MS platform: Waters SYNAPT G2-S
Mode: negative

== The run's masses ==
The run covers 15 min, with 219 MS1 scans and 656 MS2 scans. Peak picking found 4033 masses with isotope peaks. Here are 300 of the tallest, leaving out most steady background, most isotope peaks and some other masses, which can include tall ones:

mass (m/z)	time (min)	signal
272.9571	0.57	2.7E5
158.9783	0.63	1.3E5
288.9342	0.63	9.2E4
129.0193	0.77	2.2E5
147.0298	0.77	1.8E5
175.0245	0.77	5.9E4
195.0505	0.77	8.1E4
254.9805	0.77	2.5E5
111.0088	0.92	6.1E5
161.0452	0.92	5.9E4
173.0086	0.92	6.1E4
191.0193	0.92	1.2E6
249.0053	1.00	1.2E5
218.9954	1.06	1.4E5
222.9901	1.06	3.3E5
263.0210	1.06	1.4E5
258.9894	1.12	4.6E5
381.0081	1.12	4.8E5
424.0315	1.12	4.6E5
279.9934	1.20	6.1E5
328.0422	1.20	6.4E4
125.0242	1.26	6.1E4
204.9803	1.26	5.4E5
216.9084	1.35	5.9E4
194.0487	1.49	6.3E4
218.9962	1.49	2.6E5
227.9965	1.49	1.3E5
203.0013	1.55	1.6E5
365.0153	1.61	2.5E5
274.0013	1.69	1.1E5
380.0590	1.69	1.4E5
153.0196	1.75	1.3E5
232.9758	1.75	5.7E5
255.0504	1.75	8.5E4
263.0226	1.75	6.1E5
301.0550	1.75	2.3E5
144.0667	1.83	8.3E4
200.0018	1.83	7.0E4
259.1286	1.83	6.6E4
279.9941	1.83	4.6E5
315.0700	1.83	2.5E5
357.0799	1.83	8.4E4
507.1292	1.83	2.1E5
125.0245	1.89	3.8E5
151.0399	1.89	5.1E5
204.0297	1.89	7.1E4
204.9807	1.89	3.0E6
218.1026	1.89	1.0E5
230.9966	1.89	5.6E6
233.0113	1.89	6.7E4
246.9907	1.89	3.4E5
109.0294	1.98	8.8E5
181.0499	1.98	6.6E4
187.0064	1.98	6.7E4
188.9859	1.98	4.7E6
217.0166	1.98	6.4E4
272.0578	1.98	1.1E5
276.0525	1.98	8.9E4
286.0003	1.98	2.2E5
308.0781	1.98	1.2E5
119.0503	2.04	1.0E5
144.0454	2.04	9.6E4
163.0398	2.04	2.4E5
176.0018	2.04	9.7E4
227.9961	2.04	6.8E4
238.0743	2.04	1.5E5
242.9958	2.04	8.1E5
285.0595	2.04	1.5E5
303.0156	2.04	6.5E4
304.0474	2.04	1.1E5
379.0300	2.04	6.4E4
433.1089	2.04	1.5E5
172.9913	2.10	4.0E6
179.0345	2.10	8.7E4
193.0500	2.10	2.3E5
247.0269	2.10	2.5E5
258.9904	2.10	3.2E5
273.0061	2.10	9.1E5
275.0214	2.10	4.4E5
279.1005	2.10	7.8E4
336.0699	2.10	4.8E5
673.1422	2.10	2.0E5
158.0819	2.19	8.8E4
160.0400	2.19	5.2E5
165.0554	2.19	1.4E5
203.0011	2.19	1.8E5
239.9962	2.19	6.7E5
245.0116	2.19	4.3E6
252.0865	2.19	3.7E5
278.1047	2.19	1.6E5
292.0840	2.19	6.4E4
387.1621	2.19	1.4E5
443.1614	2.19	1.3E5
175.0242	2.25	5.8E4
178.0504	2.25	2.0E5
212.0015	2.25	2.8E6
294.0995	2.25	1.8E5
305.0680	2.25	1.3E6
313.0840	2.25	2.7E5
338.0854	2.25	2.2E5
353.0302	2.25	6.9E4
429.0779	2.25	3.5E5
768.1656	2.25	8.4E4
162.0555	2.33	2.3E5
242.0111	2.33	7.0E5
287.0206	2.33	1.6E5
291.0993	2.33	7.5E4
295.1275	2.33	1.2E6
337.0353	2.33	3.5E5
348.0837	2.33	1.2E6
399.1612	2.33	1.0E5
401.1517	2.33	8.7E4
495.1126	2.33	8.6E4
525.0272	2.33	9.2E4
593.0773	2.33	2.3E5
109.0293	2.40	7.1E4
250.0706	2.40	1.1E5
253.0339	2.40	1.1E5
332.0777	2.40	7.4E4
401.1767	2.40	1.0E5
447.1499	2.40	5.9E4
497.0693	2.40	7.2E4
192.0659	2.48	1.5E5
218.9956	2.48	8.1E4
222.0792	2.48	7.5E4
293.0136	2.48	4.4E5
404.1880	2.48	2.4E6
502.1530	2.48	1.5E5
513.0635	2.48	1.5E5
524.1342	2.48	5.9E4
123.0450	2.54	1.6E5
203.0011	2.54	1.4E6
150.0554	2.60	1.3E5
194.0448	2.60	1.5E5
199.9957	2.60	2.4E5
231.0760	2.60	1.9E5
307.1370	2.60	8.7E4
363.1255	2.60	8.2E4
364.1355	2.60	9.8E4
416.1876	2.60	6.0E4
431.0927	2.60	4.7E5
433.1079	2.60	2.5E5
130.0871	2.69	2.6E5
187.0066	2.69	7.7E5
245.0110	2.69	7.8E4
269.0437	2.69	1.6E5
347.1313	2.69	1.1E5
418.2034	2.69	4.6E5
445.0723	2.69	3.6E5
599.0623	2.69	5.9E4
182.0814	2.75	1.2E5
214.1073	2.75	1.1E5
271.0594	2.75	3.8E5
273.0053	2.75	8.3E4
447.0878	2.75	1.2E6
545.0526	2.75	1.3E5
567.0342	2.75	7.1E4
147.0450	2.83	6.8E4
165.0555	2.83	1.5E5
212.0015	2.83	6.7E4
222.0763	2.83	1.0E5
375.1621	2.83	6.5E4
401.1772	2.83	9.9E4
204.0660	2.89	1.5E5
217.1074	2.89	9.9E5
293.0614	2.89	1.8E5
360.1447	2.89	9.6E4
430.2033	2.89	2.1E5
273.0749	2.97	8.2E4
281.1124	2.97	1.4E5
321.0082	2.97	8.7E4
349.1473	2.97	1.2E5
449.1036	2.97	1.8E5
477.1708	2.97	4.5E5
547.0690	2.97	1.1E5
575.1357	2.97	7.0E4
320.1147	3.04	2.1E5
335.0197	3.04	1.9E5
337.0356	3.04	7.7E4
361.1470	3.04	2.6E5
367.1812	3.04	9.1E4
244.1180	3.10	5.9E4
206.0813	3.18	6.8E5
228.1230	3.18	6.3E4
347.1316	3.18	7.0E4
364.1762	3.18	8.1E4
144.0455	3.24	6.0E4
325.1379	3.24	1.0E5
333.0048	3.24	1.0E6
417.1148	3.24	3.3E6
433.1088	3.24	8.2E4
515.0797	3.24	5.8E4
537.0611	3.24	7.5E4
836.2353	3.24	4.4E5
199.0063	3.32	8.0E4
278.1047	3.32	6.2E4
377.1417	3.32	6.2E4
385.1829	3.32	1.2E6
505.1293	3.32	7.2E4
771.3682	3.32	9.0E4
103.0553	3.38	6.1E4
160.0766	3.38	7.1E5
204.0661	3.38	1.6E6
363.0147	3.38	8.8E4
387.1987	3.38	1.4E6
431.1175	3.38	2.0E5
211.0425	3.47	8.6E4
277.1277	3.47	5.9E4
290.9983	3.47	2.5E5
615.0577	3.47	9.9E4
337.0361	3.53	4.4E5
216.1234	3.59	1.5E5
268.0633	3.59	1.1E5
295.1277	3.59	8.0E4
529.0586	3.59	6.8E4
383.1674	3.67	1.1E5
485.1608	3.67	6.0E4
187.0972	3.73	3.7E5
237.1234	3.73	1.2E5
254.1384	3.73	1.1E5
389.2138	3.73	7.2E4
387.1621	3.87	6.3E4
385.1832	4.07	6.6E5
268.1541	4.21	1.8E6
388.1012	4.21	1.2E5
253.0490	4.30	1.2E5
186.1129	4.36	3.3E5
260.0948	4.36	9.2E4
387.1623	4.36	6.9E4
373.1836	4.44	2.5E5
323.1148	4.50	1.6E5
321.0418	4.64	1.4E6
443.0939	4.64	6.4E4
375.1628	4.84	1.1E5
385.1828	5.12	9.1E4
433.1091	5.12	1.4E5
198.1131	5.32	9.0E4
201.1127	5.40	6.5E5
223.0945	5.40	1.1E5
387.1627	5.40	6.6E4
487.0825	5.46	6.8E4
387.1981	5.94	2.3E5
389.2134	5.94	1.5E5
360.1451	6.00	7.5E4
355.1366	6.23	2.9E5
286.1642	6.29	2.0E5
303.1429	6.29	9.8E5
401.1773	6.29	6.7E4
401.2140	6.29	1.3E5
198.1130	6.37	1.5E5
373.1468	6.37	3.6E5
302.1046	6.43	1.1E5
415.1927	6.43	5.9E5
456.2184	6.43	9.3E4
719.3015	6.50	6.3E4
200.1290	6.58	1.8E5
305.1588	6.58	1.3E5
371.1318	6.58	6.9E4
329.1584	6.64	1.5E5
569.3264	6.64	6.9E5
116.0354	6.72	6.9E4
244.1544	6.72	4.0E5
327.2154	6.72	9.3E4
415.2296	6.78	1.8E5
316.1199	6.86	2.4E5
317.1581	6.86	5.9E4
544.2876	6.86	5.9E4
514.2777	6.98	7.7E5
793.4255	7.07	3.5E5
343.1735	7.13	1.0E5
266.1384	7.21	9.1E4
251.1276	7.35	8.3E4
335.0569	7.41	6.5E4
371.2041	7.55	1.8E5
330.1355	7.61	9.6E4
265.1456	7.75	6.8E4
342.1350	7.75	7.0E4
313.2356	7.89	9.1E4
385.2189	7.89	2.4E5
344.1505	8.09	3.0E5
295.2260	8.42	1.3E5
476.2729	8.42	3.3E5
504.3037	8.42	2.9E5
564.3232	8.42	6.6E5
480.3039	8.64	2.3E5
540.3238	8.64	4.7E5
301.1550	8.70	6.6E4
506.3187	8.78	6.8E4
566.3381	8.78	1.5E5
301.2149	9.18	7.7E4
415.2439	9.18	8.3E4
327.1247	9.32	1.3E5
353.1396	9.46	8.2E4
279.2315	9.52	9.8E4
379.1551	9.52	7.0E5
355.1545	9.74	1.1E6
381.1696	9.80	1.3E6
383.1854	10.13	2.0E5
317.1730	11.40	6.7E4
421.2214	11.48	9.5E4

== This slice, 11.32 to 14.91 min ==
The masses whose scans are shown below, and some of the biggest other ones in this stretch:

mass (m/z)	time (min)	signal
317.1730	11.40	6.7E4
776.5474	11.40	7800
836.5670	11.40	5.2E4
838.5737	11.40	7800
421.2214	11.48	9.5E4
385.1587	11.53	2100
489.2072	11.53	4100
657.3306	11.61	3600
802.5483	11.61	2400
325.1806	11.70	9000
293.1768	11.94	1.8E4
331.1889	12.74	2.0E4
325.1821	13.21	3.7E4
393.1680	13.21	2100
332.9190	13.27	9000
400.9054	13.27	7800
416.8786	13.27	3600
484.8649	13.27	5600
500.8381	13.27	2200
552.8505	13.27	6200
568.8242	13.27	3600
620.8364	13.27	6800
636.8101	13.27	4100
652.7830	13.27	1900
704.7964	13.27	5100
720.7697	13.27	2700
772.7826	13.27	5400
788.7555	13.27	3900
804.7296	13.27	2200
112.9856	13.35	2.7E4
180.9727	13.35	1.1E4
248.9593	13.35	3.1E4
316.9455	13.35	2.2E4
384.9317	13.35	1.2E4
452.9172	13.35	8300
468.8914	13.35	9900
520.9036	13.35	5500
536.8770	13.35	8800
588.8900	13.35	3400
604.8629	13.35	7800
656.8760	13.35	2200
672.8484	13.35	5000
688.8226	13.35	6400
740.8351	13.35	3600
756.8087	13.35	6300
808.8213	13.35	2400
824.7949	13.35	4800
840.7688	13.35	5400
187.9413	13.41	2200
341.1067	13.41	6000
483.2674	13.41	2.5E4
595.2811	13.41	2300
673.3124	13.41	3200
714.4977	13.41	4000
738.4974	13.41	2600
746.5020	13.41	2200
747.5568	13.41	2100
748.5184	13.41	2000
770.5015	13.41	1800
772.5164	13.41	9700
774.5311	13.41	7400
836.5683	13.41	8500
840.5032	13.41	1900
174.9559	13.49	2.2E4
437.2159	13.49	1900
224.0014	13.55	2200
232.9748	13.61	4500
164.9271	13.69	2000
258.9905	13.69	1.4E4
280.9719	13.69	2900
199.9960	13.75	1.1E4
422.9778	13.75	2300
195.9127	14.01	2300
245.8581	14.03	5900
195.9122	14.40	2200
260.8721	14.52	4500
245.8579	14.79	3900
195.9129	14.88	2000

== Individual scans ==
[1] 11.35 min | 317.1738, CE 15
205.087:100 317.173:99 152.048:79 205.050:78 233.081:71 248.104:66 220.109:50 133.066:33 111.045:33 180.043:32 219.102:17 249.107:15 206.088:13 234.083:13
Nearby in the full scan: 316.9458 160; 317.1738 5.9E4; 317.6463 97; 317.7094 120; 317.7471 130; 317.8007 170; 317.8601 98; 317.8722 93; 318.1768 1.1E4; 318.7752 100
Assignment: [M-H]- of C19H26O4, probably Cohulupone, CC(C)=CCC1(CC=C(C)C)C(=O)C(=O)C(C(=O)C(C)C)C1=O. Confidence 0.75.
Peaks: 111.045 C6H7O2-; 133.066 C9H9O-; 205.050 C11H9O4-; 205.087 C12H13O3-; 219.102 C13H15O3- (loss of C6H10O); 233.081 C13H13O4- (loss of C6H12); 317.173 precursor
Structure candidates for C19H26O4 [M-H]-, most likely first: Cohulupone, CC(C)=CCC1(CC=C(C)C)C(=O)C(=O)C(C(=O)C(C)C)C1=O, p=0.75; something else, p=0.25

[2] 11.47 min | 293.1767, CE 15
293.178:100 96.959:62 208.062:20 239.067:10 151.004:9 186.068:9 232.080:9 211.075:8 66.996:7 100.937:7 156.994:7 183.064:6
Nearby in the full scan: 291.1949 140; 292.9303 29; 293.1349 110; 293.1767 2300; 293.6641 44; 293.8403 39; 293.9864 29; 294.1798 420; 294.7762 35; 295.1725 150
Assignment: Ion formula C14H29O4S-; adduct and structure open. This scan alone may not settle the call.

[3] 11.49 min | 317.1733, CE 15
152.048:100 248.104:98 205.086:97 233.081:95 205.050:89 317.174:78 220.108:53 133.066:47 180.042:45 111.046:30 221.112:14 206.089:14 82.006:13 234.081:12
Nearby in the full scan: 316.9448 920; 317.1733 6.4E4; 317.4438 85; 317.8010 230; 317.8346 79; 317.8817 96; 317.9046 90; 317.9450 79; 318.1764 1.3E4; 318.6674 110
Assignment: [M-H]- of C19H26O4, probably Cohulupone, CC(C)=CCC1(CC=C(C)C)C(=O)C(=O)C(C(=O)C(C)C)C1=O. Confidence 0.75.
Peaks: 111.046 C6H7O2-; 133.066 C9H9O-; 205.050 C11H9O4-; 205.086 C12H13O3-; 233.081 C13H13O4- (loss of C6H12); 317.174 precursor
Structure candidates for C19H26O4 [M-H]-, most likely first: Cohulupone, CC(C)=CCC1(CC=C(C)C)C(=O)C(=O)C(C(=O)C(C)C)C1=O, p=0.75; something else, p=0.25

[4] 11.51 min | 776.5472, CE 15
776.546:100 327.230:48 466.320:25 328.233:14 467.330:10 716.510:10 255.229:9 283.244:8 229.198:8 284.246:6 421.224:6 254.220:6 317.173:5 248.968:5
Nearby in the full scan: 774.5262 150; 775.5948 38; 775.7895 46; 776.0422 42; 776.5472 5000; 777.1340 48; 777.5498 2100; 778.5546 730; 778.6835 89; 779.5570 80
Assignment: Ion formula probably C41H79NO10P-. Another ion of the same compound would help confirm this. Confidence 0.78.
Peaks: 229.198 C17H25-; 283.244 C21H31-; 317.173 C12H30O7P-; 327.230 C15H36O5P-; 466.320 C26H44NO6-; 467.330 C27H48O4P-; 776.546 precursor

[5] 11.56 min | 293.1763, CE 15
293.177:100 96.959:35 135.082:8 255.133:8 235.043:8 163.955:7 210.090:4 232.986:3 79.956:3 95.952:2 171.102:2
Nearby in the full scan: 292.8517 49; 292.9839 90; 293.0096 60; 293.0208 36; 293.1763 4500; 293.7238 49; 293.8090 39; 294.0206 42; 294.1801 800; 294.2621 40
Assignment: Likely formula C14H30O4S ([M-H]-, ion C14H29O4S-). This scan alone may not settle the call. Confidence 0.85.
Peaks: 96.959 HO4S-; 135.082 C9H11O-; 171.102 C9H15O3-; 293.177 precursor
Structure candidates for C14H30O4S [M-H]-, most likely first: sodium-tetradecyl-sulfate, CCCCC(CC)CCC(CC(C)C)OS(=O)(=O)O, p=0.06; Myristyl sulfate, CCCCCCCCCCCCCCOS(=O)(=O)O, p=0.05; something else, p=0.89

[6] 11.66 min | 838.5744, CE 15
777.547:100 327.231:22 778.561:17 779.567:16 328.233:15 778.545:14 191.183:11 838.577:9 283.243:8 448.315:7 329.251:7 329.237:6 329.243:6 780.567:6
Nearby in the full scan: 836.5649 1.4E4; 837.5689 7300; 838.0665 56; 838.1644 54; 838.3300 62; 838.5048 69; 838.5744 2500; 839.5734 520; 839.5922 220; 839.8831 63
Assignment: Ion formula probably C43H83NO12P-. What was isolated is the M+2 isotope of that ion. Confidence 0.56.

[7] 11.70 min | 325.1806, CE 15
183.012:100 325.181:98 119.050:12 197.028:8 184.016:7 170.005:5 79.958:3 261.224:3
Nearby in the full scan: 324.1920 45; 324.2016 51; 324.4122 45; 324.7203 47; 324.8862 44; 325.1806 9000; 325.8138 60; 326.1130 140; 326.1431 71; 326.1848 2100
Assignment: Probably not a sample metabolite as such: iron adduct ion, FeC12H33N2O4-. Confidence 0.54.

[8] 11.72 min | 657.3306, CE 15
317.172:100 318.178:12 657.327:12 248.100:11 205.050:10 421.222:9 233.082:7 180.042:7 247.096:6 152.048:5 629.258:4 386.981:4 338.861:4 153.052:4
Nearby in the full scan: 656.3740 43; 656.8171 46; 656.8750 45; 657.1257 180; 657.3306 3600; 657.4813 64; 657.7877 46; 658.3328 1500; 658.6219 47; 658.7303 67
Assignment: Formula: undetermined. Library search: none.

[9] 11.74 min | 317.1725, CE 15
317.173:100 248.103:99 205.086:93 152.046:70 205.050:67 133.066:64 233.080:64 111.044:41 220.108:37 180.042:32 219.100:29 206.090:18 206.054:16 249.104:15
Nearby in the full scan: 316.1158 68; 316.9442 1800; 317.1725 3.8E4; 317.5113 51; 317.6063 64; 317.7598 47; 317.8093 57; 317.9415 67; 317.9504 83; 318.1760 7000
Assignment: [M-H]- of C19H26O4, probably Cohulupone, CC(C)=CCC1(CC=C(C)C)C(=O)C(=O)C(C(=O)C(C)C)C1=O. Confidence 0.74.
Peaks: 111.044 C6H7O2-; 133.066 C9H9O-; 205.050 C11H9O4-; 205.086 C12H13O3-; 233.080 C13H13O4- (loss of C6H12); 317.173 precursor
Structure candidates for C19H26O4 [M-H]-, most likely first: Cohulupone, CC(C)=CCC1(CC=C(C)C)C(=O)C(=O)C(C(=O)C(C)C)C1=O, p=0.74; something else, p=0.26

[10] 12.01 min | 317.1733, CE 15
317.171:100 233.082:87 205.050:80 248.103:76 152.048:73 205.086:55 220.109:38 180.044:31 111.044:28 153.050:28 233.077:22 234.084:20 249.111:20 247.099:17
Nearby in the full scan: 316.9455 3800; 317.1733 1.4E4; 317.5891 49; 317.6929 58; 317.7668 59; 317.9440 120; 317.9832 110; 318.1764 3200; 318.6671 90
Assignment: Losses from the precursor: C5H8 to 249.111. Formula: undetermined. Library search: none.

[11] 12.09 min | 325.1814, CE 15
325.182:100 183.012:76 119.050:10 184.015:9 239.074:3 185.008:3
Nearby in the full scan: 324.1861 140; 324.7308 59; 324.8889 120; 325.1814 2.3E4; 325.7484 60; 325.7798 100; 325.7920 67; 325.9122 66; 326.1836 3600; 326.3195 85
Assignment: Probably not a sample metabolite as such: iron adduct ion, FeC12H33N2O4-. Confidence 0.54.

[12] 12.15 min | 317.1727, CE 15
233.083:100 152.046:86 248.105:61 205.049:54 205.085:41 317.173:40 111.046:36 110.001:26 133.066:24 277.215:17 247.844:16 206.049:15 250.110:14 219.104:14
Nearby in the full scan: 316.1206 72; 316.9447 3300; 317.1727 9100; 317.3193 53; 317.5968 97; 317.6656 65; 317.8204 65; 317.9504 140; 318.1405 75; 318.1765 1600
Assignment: Ion formula probably C19H25O4-. This scan alone may not settle the call.

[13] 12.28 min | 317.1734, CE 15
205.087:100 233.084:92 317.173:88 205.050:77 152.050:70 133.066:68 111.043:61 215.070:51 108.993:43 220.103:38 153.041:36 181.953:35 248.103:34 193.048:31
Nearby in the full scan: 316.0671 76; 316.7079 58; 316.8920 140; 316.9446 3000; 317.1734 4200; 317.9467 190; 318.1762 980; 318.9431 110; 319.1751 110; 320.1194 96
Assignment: Ion formula probably C19H25O4-. This scan alone may not settle the call. Some main peaks are unassigned, so the spectrum may be mixed.

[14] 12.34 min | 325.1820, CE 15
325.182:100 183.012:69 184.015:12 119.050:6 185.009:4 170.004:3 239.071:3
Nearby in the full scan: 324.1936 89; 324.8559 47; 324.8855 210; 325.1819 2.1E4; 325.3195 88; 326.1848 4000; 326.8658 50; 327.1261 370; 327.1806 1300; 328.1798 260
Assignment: [M-H]- of C18H30O3S; a weak lead is 4-dodecan-6-ylbenzenesulfonic acid, CCCCCCC(CCCCC)c1ccc(S(=O)(=O)O)cc1 or something close to it. This scan alone may not settle the call. Confidence 0.51.
Peaks: 119.050 C8H7O-; 183.012 C8H7O3S-; 325.182 precursor

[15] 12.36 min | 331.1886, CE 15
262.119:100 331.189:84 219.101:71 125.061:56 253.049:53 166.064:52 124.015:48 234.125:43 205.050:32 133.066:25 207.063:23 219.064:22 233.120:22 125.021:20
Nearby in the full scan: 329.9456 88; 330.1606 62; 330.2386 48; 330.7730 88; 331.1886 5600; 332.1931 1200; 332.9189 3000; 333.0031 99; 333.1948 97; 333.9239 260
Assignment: Candidate ion formulas, none certain: C15H27N2O6-, score 0.21. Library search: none.

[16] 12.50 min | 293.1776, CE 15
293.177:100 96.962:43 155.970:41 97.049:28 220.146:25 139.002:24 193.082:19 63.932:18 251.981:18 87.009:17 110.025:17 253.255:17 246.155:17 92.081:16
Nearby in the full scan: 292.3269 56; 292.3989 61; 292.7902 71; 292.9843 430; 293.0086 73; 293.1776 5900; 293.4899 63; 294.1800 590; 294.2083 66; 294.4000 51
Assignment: Ion formula C14H29O4S-; adduct and structure open. This scan alone may not settle the call. Some main peaks are unassigned, so the spectrum may be mixed.

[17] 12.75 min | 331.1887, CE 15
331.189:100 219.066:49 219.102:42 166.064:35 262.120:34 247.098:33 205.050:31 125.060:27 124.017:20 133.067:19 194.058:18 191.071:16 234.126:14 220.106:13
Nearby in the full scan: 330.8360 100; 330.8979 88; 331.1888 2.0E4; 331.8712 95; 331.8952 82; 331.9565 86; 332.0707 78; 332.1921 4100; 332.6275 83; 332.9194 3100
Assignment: Ion formula probably C20H27O4-. Confidence 0.51.
Peaks: 125.060 C7H9O2-; 133.067 C9H9O-; 191.071 C11H11O3-; 205.050 C11H9O4-; 219.066 C12H11O4-; 219.102 C13H15O3-; 247.098 C14H15O4- (loss of C6H12); 331.189 precursor

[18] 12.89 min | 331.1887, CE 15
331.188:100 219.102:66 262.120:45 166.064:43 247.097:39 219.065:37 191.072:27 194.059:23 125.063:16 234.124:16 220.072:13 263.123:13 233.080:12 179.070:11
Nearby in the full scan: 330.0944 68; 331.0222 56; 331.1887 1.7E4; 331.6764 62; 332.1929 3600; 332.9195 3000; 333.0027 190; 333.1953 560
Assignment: Ion formula probably C20H27O4-. Confidence 0.51.
Peaks: 179.070 C10H11O3-; 191.072 C11H11O3-; 219.065 C12H11O4-; 219.102 C13H15O3-; 233.080 C13H13O4- (loss of C7H14); 247.097 C14H15O4- (loss of C6H12); 331.188 precursor

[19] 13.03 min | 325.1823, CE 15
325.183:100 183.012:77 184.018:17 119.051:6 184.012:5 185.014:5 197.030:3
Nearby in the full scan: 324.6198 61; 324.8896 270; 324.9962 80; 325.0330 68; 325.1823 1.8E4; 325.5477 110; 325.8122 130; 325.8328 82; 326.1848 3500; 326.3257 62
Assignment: [M-H]- of C18H30O3S; a weak lead is 4-dodecan-6-ylbenzenesulfonic acid, CCCCCCC(CCCCC)c1ccc(S(=O)(=O)O)cc1 or something close to it. Confidence 0.51. Class: Benzene and substituted derivatives. This scan alone may not settle the call.
Peaks: 119.051 C8H7O-; 183.012 C8H7O3S-; 325.183 precursor

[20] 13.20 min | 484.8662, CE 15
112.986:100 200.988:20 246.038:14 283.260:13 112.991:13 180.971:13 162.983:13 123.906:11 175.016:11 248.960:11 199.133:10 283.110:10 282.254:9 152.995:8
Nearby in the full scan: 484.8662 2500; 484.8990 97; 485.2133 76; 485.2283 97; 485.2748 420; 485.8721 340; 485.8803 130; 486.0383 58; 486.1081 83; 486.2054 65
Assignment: Probably not a sample metabolite as such: salt cluster ion, C7H7O14Na4K2-. This scan alone may not settle the call. Confidence 0.75.

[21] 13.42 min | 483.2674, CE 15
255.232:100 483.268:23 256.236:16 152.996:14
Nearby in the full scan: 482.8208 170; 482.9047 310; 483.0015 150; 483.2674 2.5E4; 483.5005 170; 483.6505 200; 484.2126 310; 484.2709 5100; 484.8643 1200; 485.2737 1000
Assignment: A weak lead: LPG 16:0, C22H45O9P, [M-H]-. Confidence 0.64.
Peaks: 152.996 C3H6O5P-; 255.232 C16H31O2-; 483.268 precursor

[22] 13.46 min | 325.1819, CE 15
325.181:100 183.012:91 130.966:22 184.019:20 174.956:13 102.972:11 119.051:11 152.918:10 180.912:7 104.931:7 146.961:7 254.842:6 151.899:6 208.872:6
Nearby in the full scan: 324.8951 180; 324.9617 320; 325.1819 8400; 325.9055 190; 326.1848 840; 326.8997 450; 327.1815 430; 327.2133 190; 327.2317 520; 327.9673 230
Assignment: Likely formula C18H30O3S ([M-H]-, ion C18H29O3S-). This scan alone may not settle the call. Confidence 0.91.
Peaks: 119.051 C8H7O-; 183.012 C8H7O3S-; 325.181 precursor
Structure candidates for C18H30O3S [M-H]-, most likely first: 4-dodecan-6-ylbenzenesulfonic acid, CCCCCCC(CCCCC)c1ccc(S(=O)(=O)O)cc1, p=0.21; 4-dodecan-3-ylbenzenesulfonic acid, CCCCCCCCCC(CC)c1ccc(S(=O)(=O)O)cc1, p=0.12; 4-dodecan-5-ylbenzenesulfonic acid, CCCCCCCC(CCCC)c1ccc(S(=O)(=O)O)cc1, p=0.10; Dodecylbenzenesulfonic acid, CCCCCCCCCCCCc1ccc(S(=O)(=O)O)cc1, p=0.04; 4-dodecan-4-ylbenzenesulfonic acid, CCCCCCCCC(CCC)c1ccc(S(=O)(=O)O)cc1, p=0.03; something else, p=0.50

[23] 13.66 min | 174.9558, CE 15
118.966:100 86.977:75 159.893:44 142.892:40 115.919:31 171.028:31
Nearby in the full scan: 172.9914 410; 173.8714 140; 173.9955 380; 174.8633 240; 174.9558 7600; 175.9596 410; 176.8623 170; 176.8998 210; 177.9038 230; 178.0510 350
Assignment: Likely inorganic or metal-containing ion. This scan alone may not settle the call. Confidence 0.78.

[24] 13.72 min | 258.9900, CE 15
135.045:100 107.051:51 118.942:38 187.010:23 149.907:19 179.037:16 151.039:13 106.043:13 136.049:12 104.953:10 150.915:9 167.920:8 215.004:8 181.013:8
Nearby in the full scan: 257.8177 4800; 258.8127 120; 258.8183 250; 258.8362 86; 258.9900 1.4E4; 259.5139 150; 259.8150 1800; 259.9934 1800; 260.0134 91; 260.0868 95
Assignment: Ion formula probably C9H7O7S-. Confidence 0.59.
Peaks: 107.051 C7H7O-; 135.045 C8H7O2-; 151.039 C8H7O3-; 179.037 C9H7O4- (loss of SO3); 181.013 C8H5O5- (loss of CH2O2S); 215.004 C8H7O5S- (loss of CO2)

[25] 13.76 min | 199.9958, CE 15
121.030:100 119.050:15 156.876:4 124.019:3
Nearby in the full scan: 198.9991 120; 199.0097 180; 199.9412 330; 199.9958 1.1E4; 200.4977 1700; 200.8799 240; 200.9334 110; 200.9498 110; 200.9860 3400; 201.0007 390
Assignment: Likely multiply charged ion. Another ion of the same compound would help confirm this. Confidence 0.90.

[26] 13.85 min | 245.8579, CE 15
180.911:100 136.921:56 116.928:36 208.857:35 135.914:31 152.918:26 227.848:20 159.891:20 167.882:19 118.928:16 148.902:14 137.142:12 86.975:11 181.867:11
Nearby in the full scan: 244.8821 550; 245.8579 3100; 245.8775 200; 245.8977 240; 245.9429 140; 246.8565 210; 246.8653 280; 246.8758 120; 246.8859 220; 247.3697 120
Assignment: Likely inorganic or metal-containing ion. This scan alone may not settle the call. Confidence 0.77.

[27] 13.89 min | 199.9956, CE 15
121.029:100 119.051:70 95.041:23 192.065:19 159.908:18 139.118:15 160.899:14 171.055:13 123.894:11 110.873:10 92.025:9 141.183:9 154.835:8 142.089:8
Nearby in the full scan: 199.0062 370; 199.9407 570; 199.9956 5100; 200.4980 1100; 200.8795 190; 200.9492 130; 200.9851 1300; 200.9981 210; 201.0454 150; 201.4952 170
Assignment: Likely multiply charged ion. Another ion of the same compound would help confirm this. Confidence 0.90.

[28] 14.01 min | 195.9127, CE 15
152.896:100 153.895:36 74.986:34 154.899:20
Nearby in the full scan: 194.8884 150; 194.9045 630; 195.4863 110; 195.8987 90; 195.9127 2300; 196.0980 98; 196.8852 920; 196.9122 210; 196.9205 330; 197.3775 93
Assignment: Ion formula probably C5HCl3NO-. Some main peaks are unassigned, so the spectrum may be mixed.

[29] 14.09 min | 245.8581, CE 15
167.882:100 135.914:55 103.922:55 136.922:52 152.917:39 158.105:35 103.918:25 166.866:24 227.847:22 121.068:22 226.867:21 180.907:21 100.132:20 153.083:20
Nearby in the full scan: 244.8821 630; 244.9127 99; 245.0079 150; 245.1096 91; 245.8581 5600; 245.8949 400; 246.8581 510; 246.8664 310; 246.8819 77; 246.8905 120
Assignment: Likely inorganic or metal-containing ion. This scan alone may not settle the call. Confidence 0.77.

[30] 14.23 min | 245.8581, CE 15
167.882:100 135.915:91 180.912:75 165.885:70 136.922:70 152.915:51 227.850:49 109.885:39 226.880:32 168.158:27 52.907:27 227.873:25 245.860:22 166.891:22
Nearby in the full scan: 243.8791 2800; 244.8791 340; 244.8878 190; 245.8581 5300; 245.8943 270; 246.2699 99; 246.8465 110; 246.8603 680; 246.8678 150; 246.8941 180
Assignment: Likely inorganic or metal-containing ion. This scan alone may not settle the call. Confidence 0.78.

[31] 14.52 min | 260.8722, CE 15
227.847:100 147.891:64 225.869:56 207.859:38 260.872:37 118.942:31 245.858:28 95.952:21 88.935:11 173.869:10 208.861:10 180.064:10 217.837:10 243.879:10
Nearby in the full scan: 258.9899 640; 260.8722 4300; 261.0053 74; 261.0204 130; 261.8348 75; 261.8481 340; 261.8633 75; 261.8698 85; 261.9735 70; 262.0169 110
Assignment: Likely inorganic or metal-containing ion. Confidence 0.80.

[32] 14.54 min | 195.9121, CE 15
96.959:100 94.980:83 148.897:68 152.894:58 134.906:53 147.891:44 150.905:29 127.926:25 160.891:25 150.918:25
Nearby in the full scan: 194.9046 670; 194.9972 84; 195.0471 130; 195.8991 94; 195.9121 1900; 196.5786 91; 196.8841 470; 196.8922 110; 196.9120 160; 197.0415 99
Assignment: Likely inorganic or metal-containing ion. This scan alone may not settle the call. Confidence 0.78.

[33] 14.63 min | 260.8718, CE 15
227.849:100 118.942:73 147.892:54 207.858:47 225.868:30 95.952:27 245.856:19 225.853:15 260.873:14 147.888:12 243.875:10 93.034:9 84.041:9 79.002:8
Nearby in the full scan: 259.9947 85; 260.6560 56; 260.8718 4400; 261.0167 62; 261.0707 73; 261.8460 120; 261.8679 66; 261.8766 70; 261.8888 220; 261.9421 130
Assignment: Likely inorganic or metal-containing ion. Confidence 0.80.

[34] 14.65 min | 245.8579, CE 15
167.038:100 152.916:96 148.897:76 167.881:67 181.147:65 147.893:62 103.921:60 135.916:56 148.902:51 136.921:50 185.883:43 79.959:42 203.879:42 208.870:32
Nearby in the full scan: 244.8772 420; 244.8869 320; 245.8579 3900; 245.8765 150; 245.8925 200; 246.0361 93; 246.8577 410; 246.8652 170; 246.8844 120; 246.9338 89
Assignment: Likely inorganic or metal-containing ion. This scan alone may not settle the call. Confidence 0.76.

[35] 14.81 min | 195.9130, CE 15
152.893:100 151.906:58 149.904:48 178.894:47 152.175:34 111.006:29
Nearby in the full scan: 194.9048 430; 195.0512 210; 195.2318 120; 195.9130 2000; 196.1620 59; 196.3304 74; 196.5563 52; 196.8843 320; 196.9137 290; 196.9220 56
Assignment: Ion formula probably C5HCl3NO-. Some main peaks are unassigned, so the spectrum may be mixed.

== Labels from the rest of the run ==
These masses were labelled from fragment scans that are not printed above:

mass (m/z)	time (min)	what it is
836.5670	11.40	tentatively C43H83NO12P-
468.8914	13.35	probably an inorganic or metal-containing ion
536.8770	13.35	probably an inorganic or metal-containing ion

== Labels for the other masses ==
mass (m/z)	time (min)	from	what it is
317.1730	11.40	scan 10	not assigned
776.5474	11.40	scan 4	tentatively C41H79NO10P-
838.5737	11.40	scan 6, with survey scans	probably an isotope peak of 836.5670
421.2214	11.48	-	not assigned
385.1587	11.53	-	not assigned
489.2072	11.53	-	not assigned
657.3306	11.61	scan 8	not assigned
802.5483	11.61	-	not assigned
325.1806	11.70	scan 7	probably an iron adduct ion
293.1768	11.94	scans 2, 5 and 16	probably C14H30O4S [M-H]-
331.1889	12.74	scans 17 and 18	tentatively C20H27O4-
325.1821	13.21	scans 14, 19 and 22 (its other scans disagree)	tentatively 4-dodecan-6-ylbenzenesulfonic acid or an isomer, C18H30O3S [M-H]-, usually a lab contaminant
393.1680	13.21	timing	probably [M-H+HCOONa]- of the molecule that gives 325.1821 (tentatively 4-dodecan-6-ylbenzenesulfonic acid or an isomer), usually a lab contaminant
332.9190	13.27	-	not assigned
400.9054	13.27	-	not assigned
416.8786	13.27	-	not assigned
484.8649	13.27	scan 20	probably a salt cluster ion
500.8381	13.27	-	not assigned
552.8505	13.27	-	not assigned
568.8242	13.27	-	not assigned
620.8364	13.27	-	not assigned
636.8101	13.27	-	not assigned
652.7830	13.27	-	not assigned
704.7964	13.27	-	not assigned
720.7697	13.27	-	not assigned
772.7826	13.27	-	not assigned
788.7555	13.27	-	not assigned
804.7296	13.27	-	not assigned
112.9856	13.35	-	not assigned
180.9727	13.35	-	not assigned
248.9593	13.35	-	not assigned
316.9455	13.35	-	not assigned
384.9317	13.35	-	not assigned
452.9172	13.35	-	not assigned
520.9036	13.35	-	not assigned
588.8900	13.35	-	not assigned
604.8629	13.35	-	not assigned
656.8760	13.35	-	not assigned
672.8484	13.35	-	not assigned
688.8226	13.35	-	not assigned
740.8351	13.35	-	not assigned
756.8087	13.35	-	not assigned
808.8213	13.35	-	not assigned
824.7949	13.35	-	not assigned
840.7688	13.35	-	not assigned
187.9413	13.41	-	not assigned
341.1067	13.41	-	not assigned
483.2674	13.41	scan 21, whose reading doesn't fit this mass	not assigned
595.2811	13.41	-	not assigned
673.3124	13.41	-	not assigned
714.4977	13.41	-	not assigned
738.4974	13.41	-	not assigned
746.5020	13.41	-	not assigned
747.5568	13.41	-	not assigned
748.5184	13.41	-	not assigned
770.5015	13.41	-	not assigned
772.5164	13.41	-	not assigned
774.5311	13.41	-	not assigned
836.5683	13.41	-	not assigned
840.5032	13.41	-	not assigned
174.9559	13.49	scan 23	probably an inorganic or metal-containing ion
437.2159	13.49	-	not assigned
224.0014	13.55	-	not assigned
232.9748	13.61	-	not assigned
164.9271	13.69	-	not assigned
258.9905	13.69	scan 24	tentatively C9H7O7S-
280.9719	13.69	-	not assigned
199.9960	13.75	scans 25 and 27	probably a multiply charged ion
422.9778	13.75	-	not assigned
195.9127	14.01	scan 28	tentatively C5HCl3NO- (the spectrum may be mixed)
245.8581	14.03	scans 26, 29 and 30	probably an inorganic or metal-containing ion
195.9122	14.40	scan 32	probably an inorganic or metal-containing ion
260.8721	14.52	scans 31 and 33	probably an inorganic or metal-containing ion
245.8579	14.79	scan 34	probably an inorganic or metal-containing ion
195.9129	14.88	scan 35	tentatively C5HCl3NO- (the spectrum may be mixed)

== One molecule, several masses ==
- At 13.21 min, 2 masses probably come from one molecule, tentatively 4-dodecan-6-ylbenzenesulfonic acid or an isomer (C18H30O3S), usually a lab contaminant: 325.1821 [M-H]- and 393.1680 [M-H+HCOONa]-.